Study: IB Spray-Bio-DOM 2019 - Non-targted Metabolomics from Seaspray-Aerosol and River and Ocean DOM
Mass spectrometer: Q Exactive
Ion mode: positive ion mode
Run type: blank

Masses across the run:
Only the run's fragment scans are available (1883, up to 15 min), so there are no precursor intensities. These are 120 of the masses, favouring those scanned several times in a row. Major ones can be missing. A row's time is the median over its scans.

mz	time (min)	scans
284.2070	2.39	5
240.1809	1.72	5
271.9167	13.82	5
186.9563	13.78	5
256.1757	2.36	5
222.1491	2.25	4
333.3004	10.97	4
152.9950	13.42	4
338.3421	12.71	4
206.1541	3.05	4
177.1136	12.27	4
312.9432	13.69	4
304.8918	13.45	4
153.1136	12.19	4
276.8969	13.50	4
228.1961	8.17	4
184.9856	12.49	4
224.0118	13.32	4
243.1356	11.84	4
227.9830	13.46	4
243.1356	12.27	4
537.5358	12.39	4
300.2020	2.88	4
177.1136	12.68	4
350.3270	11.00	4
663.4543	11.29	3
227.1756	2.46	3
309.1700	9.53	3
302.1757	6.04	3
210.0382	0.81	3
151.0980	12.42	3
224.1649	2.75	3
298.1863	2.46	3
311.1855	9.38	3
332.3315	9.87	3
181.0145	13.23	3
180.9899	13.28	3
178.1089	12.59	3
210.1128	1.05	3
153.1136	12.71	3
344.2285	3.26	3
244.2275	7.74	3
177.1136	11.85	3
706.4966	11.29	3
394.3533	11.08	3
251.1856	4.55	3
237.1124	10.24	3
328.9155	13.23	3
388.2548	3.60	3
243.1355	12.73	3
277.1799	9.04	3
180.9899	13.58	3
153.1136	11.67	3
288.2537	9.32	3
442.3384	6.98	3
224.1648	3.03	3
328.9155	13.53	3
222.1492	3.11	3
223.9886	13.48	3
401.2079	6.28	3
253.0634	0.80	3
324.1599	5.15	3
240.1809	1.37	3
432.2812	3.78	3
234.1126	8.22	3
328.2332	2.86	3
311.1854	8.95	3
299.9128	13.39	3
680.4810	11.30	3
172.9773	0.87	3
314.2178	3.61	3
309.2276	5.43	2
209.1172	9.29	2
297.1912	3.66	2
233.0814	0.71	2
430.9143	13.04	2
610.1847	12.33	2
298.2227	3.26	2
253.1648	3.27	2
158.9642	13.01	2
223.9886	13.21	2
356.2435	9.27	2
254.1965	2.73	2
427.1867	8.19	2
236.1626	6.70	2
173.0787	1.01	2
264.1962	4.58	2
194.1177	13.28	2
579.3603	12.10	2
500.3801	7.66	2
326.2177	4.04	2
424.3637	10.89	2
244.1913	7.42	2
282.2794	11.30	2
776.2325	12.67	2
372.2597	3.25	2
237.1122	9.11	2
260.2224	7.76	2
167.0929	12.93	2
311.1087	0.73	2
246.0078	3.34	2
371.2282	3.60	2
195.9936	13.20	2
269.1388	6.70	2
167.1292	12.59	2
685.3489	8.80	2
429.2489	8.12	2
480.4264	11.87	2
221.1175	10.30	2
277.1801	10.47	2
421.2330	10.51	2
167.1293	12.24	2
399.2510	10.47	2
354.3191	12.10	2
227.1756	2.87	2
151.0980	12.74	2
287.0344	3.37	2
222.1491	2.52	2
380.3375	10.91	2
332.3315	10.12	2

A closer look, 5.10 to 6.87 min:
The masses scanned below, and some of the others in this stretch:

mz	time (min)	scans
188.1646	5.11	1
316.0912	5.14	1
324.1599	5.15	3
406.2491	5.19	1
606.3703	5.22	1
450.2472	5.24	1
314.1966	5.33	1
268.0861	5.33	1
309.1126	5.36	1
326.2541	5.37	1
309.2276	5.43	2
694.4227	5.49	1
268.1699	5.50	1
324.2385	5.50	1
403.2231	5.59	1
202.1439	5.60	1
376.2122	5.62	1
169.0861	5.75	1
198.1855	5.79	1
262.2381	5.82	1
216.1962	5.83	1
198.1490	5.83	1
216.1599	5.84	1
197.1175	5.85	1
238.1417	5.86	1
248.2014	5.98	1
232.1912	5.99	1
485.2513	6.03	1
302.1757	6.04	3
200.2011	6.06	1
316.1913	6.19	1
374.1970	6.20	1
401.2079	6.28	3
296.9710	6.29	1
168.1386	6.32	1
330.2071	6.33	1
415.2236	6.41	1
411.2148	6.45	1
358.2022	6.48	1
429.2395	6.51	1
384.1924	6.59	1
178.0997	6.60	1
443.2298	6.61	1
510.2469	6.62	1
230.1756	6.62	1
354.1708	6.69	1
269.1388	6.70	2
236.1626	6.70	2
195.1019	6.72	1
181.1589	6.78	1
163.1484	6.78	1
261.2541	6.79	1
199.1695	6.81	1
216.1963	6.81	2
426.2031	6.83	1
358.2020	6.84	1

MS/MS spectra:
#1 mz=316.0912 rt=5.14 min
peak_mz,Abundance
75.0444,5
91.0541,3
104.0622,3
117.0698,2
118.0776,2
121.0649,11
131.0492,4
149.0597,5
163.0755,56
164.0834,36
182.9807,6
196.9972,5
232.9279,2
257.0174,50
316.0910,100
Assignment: Precursor loses C3H9N to 257.0174. Small ions: 121.0649 C8H9O+, 91.0541 C7H7+, 75.0444 C3H7O2+. Ranked ion formulas (unconfirmed): C14H23BrNO2+, score 0.32. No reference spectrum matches.

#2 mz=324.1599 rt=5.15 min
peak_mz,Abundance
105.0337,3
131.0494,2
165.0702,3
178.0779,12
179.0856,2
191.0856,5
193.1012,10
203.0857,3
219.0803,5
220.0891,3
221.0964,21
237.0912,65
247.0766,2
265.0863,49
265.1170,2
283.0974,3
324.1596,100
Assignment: Ion formula C20H22NO3+; adduct and structure open.
Assigned peaks:
  m/z 324.1596 precursor
  m/z 265.0863 C17H13O3+ loss of C3H9N
  m/z 237.0912 C16H13O2+ loss of C4H9NO
  m/z 221.0964 C16H13O+
  m/z 219.0803 C16H11O+
  m/z 193.1012 C15H13+
  m/z 191.0856 C15H11+
  m/z 178.0779 C14H10+•
  m/z 165.0702 C13H9+
  m/z 105.0337 C7H5O+

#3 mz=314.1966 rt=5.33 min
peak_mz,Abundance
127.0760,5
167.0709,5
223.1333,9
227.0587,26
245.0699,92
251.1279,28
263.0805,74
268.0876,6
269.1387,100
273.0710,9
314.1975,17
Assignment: Precursor loses C2H7N to 269.1387. Small ions: 167.0709 C9H11O3+. Formula: undetermined. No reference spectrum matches.

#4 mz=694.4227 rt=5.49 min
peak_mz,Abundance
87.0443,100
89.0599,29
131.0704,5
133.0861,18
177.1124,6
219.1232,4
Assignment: C30H64NO16+; most likely C30H60O16 as [M+NH4]+. No structure assigned.
Possible structures for C30H60O16 [M+NH4]+ (probability):
  CC(=O)OCCOCCOCCOCCOCCOCCOCCOCCOCCOCCOCCOCCOCCOCCO (in silico) 0.18
  other 0.82
Assigned peaks:
  m/z 219.1232 C10H19O5+
  m/z 177.1124 C8H17O4+
  m/z 133.0861 C6H13O3+
  m/z 131.0704 C6H11O3+
  m/z 89.0599 C4H9O2+
  m/z 87.0443 C4H7O2+

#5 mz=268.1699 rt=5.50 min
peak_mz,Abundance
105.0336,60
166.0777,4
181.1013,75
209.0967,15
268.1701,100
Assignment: C18H22NO+; most likely C18H22NO as [M]+. No structure assigned.
Possible structures for C18H22NO [M]+ (probability):
  C[N+](C)(C)C(Cc1ccccc1)C(=O)c1ccccc1 (in silico) 0.18
  C[N+](C)(C)CC(C(=O)c1ccccc1)c1ccccc1 (in silico) 0.06
  other 0.76
Assigned peaks:
  m/z 268.1701 precursor
  m/z 209.0967 C15H13O+ loss of C3H9N
  m/z 181.1013 C14H13+ loss of C4H9NO
  m/z 105.0336 C7H5O+

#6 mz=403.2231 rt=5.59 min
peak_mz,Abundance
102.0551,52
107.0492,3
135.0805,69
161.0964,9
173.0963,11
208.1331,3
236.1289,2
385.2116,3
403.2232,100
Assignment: C22H31N2O5+; most likely C22H30N2O5 as [M+H]+. No structure assigned. Likely class: Benzene and substituted derivatives.
Possible structures for C22H30N2O5 [M+H]+ (probability):
  CC(C)(c1ccc(OCC(O)CN)cc1)c1ccc(OCC(O)CNC=O)cc1 (in silico) 0.12
  other 0.88
Assigned peaks:
  m/z 403.2232 precursor
  m/z 385.2116 C22H29N2O4+ loss of H2O
  m/z 208.1331 C12H18NO2+
  m/z 173.0963 C12H13O+
  m/z 161.0964 C11H13O+
  m/z 135.0805 C9H11O+
  m/z 102.0551 C4H8NO2+

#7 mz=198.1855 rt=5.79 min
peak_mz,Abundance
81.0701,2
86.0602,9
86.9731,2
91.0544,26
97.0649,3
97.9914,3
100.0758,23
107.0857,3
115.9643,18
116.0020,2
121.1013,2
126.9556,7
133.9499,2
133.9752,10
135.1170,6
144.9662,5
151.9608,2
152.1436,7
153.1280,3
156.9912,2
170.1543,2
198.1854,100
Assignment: Tentative composition C12H24NO+.
Possible structures for C12H23NO [M+H]+ (probability):
  Azacyclotridecan-2-one, O=C1CCCCCCCCCCCN1 0.25
  9-methyl-2-methylidenedecanamide, C=C(CCCCCCC(C)C)C(N)=O 0.05
  other 0.70
Assigned peaks:
  m/z 198.1854 precursor
  m/z 170.1543 C10H20NO+ loss of C2H4
  m/z 153.1280 C10H17O+ loss of C2H7N
  m/z 152.1436 C10H18N+ loss of C2H6O
  m/z 135.1170 C10H15+
  m/z 121.1013 C9H13+
  m/z 107.0857 C8H11+
  m/z 100.0758 C5H10NO+ loss of C7H14
  m/z 97.0649 C6H9O+
  m/z 91.0544 C7H7+
  m/z 86.0602 C4H8NO+
  m/z 81.0701 C6H9+

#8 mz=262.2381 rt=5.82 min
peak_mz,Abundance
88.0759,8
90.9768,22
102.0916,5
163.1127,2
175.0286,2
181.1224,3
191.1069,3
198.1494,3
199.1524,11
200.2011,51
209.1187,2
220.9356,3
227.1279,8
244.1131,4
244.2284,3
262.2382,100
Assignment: [M+H]+ of C14H31NO3; best candidate, uncertain: 2-[2-(2-hydroxyethoxy)ethyl-octylamino]ethanol, CCCCCCCCN(CCO)CCOCCO. Likely class: Organonitrogen compounds.
Possible structures for C14H31NO3 [M+H]+ (probability):
  2-[2-(2-hydroxyethoxy)ethyl-octylamino]ethanol, CCCCCCCCN(CCO)CCOCCO 0.57
  other 0.43
Assigned peaks:
  m/z 262.2382 precursor
  m/z 244.2284 C14H30NO2+ loss of H2O
  m/z 200.2011 C12H26NO+ loss of C2H6O2
  m/z 102.0916 C5H12NO+
  m/z 88.0759 C4H10NO+

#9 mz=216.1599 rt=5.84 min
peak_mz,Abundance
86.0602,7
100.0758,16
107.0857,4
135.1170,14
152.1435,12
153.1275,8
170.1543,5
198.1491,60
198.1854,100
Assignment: C11H22NO3+; most likely C11H21NO3 as [M+H]+. No structure assigned.
Assigned peaks:
  m/z 198.1491 C11H20NO2+ loss of H2O
  m/z 170.1543 C10H20NO+ loss of CH2O2
  m/z 153.1275 C10H17O+ loss of CH5NO2
  m/z 152.1435 C10H18N+ loss of CH2O2 + H2O
  m/z 135.1170 C10H15+
  m/z 107.0857 C8H11+
  m/z 100.0758 C5H10NO+
  m/z 86.0602 C4H8NO+

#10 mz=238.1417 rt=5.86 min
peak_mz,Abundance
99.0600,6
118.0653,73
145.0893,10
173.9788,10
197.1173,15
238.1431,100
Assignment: Comes out with scan 9, and the two masses fit one molecule, C11H21NO3, as [M+H]+ there and [M+Na]+ here. The ion is then C11H21NNaO3+.
Assigned peaks:
  m/z 238.1431 precursor
  m/z 197.1173 C11H17O3+
  m/z 118.0653 C8H8N+

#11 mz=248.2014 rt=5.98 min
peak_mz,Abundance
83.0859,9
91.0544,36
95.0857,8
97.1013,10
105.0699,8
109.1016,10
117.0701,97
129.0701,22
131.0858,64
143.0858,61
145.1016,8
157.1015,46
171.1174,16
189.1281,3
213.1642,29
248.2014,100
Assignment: Ion formula C16H26NO+; adduct and structure open.
Assigned peaks:
  m/z 248.2014 precursor
  m/z 213.1642 C16H21+ loss of H2O + NH3
  m/z 171.1174 C13H15+
  m/z 145.1016 C11H13+
  m/z 131.0858 C10H11+
  m/z 129.0701 C10H9+
  m/z 117.0701 C9H9+
  m/z 109.1016 C8H13+
  m/z 105.0699 C8H9+
  m/z 97.1013 C7H13+
  m/z 95.0857 C7H11+
  m/z 91.0544 C7H7+
  m/z 83.0859 C6H11+

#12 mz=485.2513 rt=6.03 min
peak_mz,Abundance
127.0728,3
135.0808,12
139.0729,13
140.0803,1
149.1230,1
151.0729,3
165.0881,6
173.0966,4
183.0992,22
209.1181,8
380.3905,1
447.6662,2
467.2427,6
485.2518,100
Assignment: Small ions: 135.0808 C9H11O+. Formula: undetermined. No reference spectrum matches.

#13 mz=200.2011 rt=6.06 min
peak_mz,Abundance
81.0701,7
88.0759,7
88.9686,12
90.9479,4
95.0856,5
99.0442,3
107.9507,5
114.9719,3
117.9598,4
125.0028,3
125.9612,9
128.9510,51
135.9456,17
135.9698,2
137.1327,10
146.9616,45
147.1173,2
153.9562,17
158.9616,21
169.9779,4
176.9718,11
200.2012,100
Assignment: C12H26NO+; most likely C12H25NO as [M+H]+. No structure assigned. Some main peaks are unassigned, so the spectrum may be mixed.

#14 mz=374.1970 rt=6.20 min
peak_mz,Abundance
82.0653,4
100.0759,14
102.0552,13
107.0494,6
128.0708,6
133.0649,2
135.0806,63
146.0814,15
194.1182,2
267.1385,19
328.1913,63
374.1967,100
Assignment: C21H28NO5+; most likely C21H27NO5 as [M+H]+. No structure assigned. Likely class: Benzene and substituted derivatives.
Possible structures for C21H27NO5 [M+H]+ (probability):
  CC(NCC(O)COc1ccc(C(C)(C)c2ccc(O)cc2)cc1)C(=O)O (in silico) 0.13
  other 0.87
Assigned peaks:
  m/z 374.1967 precursor
  m/z 328.1913 C20H26NO3+ loss of CH2O2
  m/z 267.1385 C18H19O2+
  m/z 146.0814 C6H12NO3+
  m/z 135.0806 C9H11O+
  m/z 128.0708 C6H10NO2+
  m/z 107.0494 C7H7O+
  m/z 102.0552 C4H8NO2+
  m/z 100.0759 C5H10NO+
  m/z 82.0653 C5H8N+

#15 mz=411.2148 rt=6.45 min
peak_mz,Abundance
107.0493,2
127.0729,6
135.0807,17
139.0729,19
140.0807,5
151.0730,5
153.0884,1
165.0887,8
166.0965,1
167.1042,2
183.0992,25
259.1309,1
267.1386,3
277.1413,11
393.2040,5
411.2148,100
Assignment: C21H27N6O3+; most likely C21H26N6O3 as [M+H]+. No structure assigned. Likely class: Benzene and substituted derivatives.
Possible structures for C21H26N6O3 [M+H]+ (probability):
  CC(C)(c1ccc(O)cc1)c1ccc(OCC(O)CNc2nc(N)nc(N)n2)cc1 (in silico) 0.21
  other 0.79
Assigned peaks:
  m/z 411.2148 precursor
  m/z 393.2040 C21H25N6O2+ loss of H2O
  m/z 277.1413 C12H17N6O2+
  m/z 259.1309 C12H15N6O+
  m/z 183.0992 C6H11N6O+
  m/z 167.1042 C6H11N6+
  m/z 165.0887 C6H9N6+
  m/z 135.0807 C9H11O+
  m/z 107.0493 C7H7O+

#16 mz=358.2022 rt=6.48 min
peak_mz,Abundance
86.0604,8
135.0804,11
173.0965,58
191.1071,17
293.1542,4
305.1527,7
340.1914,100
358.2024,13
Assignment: Ion formula C21H28NO4+; adduct and structure open. Likely class: Benzene and substituted derivatives.
Assigned peaks:
  m/z 358.2024 precursor
  m/z 340.1914 C21H26NO3+ loss of H2O
  m/z 191.1071 C12H15O2+
  m/z 173.0965 C12H13O+
  m/z 135.0804 C9H11O+
  m/z 86.0604 C4H8NO+

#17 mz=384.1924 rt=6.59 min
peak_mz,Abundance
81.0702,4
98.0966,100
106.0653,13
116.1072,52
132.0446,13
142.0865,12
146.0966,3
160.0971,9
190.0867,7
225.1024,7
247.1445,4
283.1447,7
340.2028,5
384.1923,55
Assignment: C21H26N3O4+; most likely C21H25N3O4 as [M+H]+. No structure assigned.
Assigned peaks:
  m/z 384.1923 precursor
  m/z 340.2028 C20H26N3O2+ loss of CO2
  m/z 283.1447 C17H19N2O2+
  m/z 225.1024 C14H13N2O+
  m/z 190.0867 C11H12NO2+
  m/z 160.0971 C7H14NO3+
  m/z 142.0865 C7H12NO2+
  m/z 132.0446 C8H6NO+
  m/z 116.1072 C6H14NO+
  m/z 106.0653 C7H8N+
  m/z 98.0966 C6H12N+
  m/z 81.0702 C6H9+

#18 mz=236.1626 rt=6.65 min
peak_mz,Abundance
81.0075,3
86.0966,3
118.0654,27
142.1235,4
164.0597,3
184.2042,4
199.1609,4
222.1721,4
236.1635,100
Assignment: Small ions: 86.0966 C5H12N+. Formula: undetermined. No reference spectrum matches.

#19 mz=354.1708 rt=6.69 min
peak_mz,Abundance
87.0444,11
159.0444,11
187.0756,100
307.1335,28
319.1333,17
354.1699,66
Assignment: Level 4: C21H24NO4+.
Assigned peaks:
  m/z 354.1699 precursor
  m/z 319.1333 C21H19O3+ loss of H2O + NH3
  m/z 307.1335 C20H19O3+ loss of CH5NO
  m/z 187.0756 C12H11O2+
  m/z 159.0444 C10H7O2+
  m/z 87.0444 C4H7O2+

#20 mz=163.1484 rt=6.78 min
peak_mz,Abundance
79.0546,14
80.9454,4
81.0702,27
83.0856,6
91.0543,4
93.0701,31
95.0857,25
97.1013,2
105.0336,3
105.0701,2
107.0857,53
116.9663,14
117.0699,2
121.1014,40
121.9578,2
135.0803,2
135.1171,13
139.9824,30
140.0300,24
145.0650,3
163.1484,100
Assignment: Ion formula C12H19+; adduct and structure open.
Assigned peaks:
  m/z 163.1484 precursor
  m/z 135.1171 C10H15+ loss of C2H4
  m/z 121.1014 C9H13+ loss of C3H6
  m/z 107.0857 C8H11+ loss of C4H8
  m/z 105.0701 C8H9+ loss of C4H10
  m/z 95.0857 C7H11+ loss of C5H8
  m/z 93.0701 C7H9+ loss of C5H10
  m/z 91.0543 C7H7+ loss of C5H12
  m/z 83.0856 C6H11+ loss of C6H8
  m/z 81.0702 C6H9+ loss of C6H10
  m/z 79.0546 C6H7+ loss of C6H12

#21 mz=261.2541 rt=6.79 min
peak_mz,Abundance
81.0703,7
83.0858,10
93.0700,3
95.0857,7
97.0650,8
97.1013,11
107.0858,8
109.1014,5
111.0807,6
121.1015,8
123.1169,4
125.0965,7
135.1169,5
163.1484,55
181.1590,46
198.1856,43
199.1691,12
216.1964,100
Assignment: Tentative composition C14H33N2O2+.
Assigned peaks:
  m/z 216.1964 C12H26NO2+ loss of C2H7N
  m/z 198.1856 C12H24NO+
  m/z 135.1169 C10H15+
  m/z 125.0965 C8H13O+
  m/z 123.1169 C9H15+
  m/z 121.1015 C9H13+
  m/z 111.0807 C7H11O+
  m/z 109.1014 C8H13+
  m/z 107.0858 C8H11+
  m/z 97.1013 C7H13+
  m/z 97.0650 C6H9O+
  m/z 95.0857 C7H11+
  m/z 83.0858 C6H11+
  m/z 81.0703 C6H9+

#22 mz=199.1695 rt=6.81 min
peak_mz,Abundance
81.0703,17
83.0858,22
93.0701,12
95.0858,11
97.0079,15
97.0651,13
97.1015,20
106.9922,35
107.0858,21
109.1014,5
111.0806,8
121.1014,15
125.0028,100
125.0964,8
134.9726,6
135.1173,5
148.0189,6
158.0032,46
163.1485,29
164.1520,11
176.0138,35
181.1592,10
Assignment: Ion formula C12H23O2+; adduct and structure open. Some main peaks are unassigned, so the spectrum may be mixed.

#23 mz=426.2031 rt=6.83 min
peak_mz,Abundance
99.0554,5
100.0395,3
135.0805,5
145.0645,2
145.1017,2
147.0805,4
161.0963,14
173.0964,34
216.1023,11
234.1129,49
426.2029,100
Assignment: Ion formula C23H28N3O5+; adduct and structure open.
Assigned peaks:
  m/z 426.2029 precursor
  m/z 234.1129 C13H16NO3+
  m/z 216.1023 C13H14NO2+
  m/z 173.0964 C12H13O+
  m/z 161.0963 C11H13O+
  m/z 147.0805 C10H11O+
  m/z 135.0805 C9H11O+
  m/z 100.0395 C4H6NO2+
  m/z 99.0554 C4H7N2O+

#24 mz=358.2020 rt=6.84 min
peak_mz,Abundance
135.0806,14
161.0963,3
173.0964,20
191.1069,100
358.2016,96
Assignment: C21H24O4, seen as [M+NH4]+. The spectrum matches Bisphenol A diglycidyl ether, CC(C)(c1ccc(OCC2CO2)cc1)c1ccc(OCC2CO2)cc1 (MSI level 2).
Assigned peaks:
  m/z 358.2016 precursor
  m/z 191.1069 C12H15O2+ (*C(C)(C)c1ccc(OCC2CO2)cc1)
  m/z 173.0964 C12H13O+
  m/z 161.0963 C11H13O+
  m/z 135.0806 C9H11O+

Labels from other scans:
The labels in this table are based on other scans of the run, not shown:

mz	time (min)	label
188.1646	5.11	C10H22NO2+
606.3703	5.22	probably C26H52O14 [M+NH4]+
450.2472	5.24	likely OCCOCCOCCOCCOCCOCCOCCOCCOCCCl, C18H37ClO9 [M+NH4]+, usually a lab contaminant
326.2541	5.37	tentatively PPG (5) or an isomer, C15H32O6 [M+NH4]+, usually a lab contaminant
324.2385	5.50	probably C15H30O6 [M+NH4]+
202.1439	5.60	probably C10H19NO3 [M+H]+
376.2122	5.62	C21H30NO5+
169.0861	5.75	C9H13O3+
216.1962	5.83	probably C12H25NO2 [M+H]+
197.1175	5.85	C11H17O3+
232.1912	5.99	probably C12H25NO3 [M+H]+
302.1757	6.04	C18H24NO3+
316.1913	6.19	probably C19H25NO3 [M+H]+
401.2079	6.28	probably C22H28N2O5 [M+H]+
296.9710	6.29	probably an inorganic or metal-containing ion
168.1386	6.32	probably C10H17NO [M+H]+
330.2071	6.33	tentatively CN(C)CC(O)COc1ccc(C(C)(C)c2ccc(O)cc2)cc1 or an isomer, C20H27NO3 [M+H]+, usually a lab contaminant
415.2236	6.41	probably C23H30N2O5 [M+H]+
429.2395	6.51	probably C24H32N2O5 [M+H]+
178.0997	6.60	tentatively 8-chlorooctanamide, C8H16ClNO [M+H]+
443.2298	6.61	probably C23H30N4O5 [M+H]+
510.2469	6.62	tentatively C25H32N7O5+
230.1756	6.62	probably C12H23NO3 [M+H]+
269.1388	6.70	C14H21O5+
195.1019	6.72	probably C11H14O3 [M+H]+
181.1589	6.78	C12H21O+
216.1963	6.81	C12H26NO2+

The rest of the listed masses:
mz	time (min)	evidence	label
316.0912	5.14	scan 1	no label
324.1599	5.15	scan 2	C20H22NO3+
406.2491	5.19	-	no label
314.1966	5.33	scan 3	no label
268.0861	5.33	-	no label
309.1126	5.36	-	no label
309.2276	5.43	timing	probably [M+H]+ of the molecule that gives 326.2541 (tentatively PPG (5) or an isomer), usually a lab contaminant
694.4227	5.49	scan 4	probably C30H60O16 [M+NH4]+
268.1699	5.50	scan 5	probably C18H22NO [M]+
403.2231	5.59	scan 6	probably C22H30N2O5 [M+H]+
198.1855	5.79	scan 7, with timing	probably [M+H-H2O]+ of the molecule that gives 216.1962 (C12H25NO2)
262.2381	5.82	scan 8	tentatively 2-[2-(2-hydroxyethoxy)ethyl-octylamino]ethanol, C14H31NO3 [M+H]+, usually a lab contaminant
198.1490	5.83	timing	probably [M+H-H2O]+ of the molecule that gives 216.1599 (C11H21NO3)
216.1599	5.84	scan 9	probably C11H21NO3 [M+H]+
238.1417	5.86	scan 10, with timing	probably [M+Na]+ of the molecule that gives 216.1599 (C11H21NO3)
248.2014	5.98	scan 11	C16H26NO+
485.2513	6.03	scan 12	no label
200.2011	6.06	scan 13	probably C12H25NO [M+H]+ (the spectrum may be mixed)
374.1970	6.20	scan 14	probably C21H27NO5 [M+H]+
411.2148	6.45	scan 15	probably C21H26N6O3 [M+H]+
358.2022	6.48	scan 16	C21H28NO4+
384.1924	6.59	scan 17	probably C21H25N3O4 [M+H]+
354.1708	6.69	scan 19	C21H24NO4+
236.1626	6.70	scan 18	no label
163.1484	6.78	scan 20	C12H19+
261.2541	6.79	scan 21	tentatively C14H33N2O2+
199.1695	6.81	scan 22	probably C12H23O2+ (the spectrum may be mixed)
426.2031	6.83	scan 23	C23H28N3O5+
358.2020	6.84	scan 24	putatively Bisphenol A diglycidyl ether, C21H24O4 [M+NH4]+, usually a lab contaminant

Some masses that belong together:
- At 5.37 min, 2 masses probably come from one molecule, tentatively PPG (5) or an isomer (C15H32O6), usually a lab contaminant: 326.2541 [M+NH4]+ and 309.2276 [M+H]+.
- At 5.83 min, 2 masses probably come from one molecule, C12H25NO2: 216.1962 [M+H]+ and 198.1855 [M+H-H2O]+.
- At 5.84 min, 3 masses probably come from one molecule, C11H21NO3: 216.1599 [M+H]+, 238.1417 [M+Na]+ and 198.1490 [M+H-H2O]+.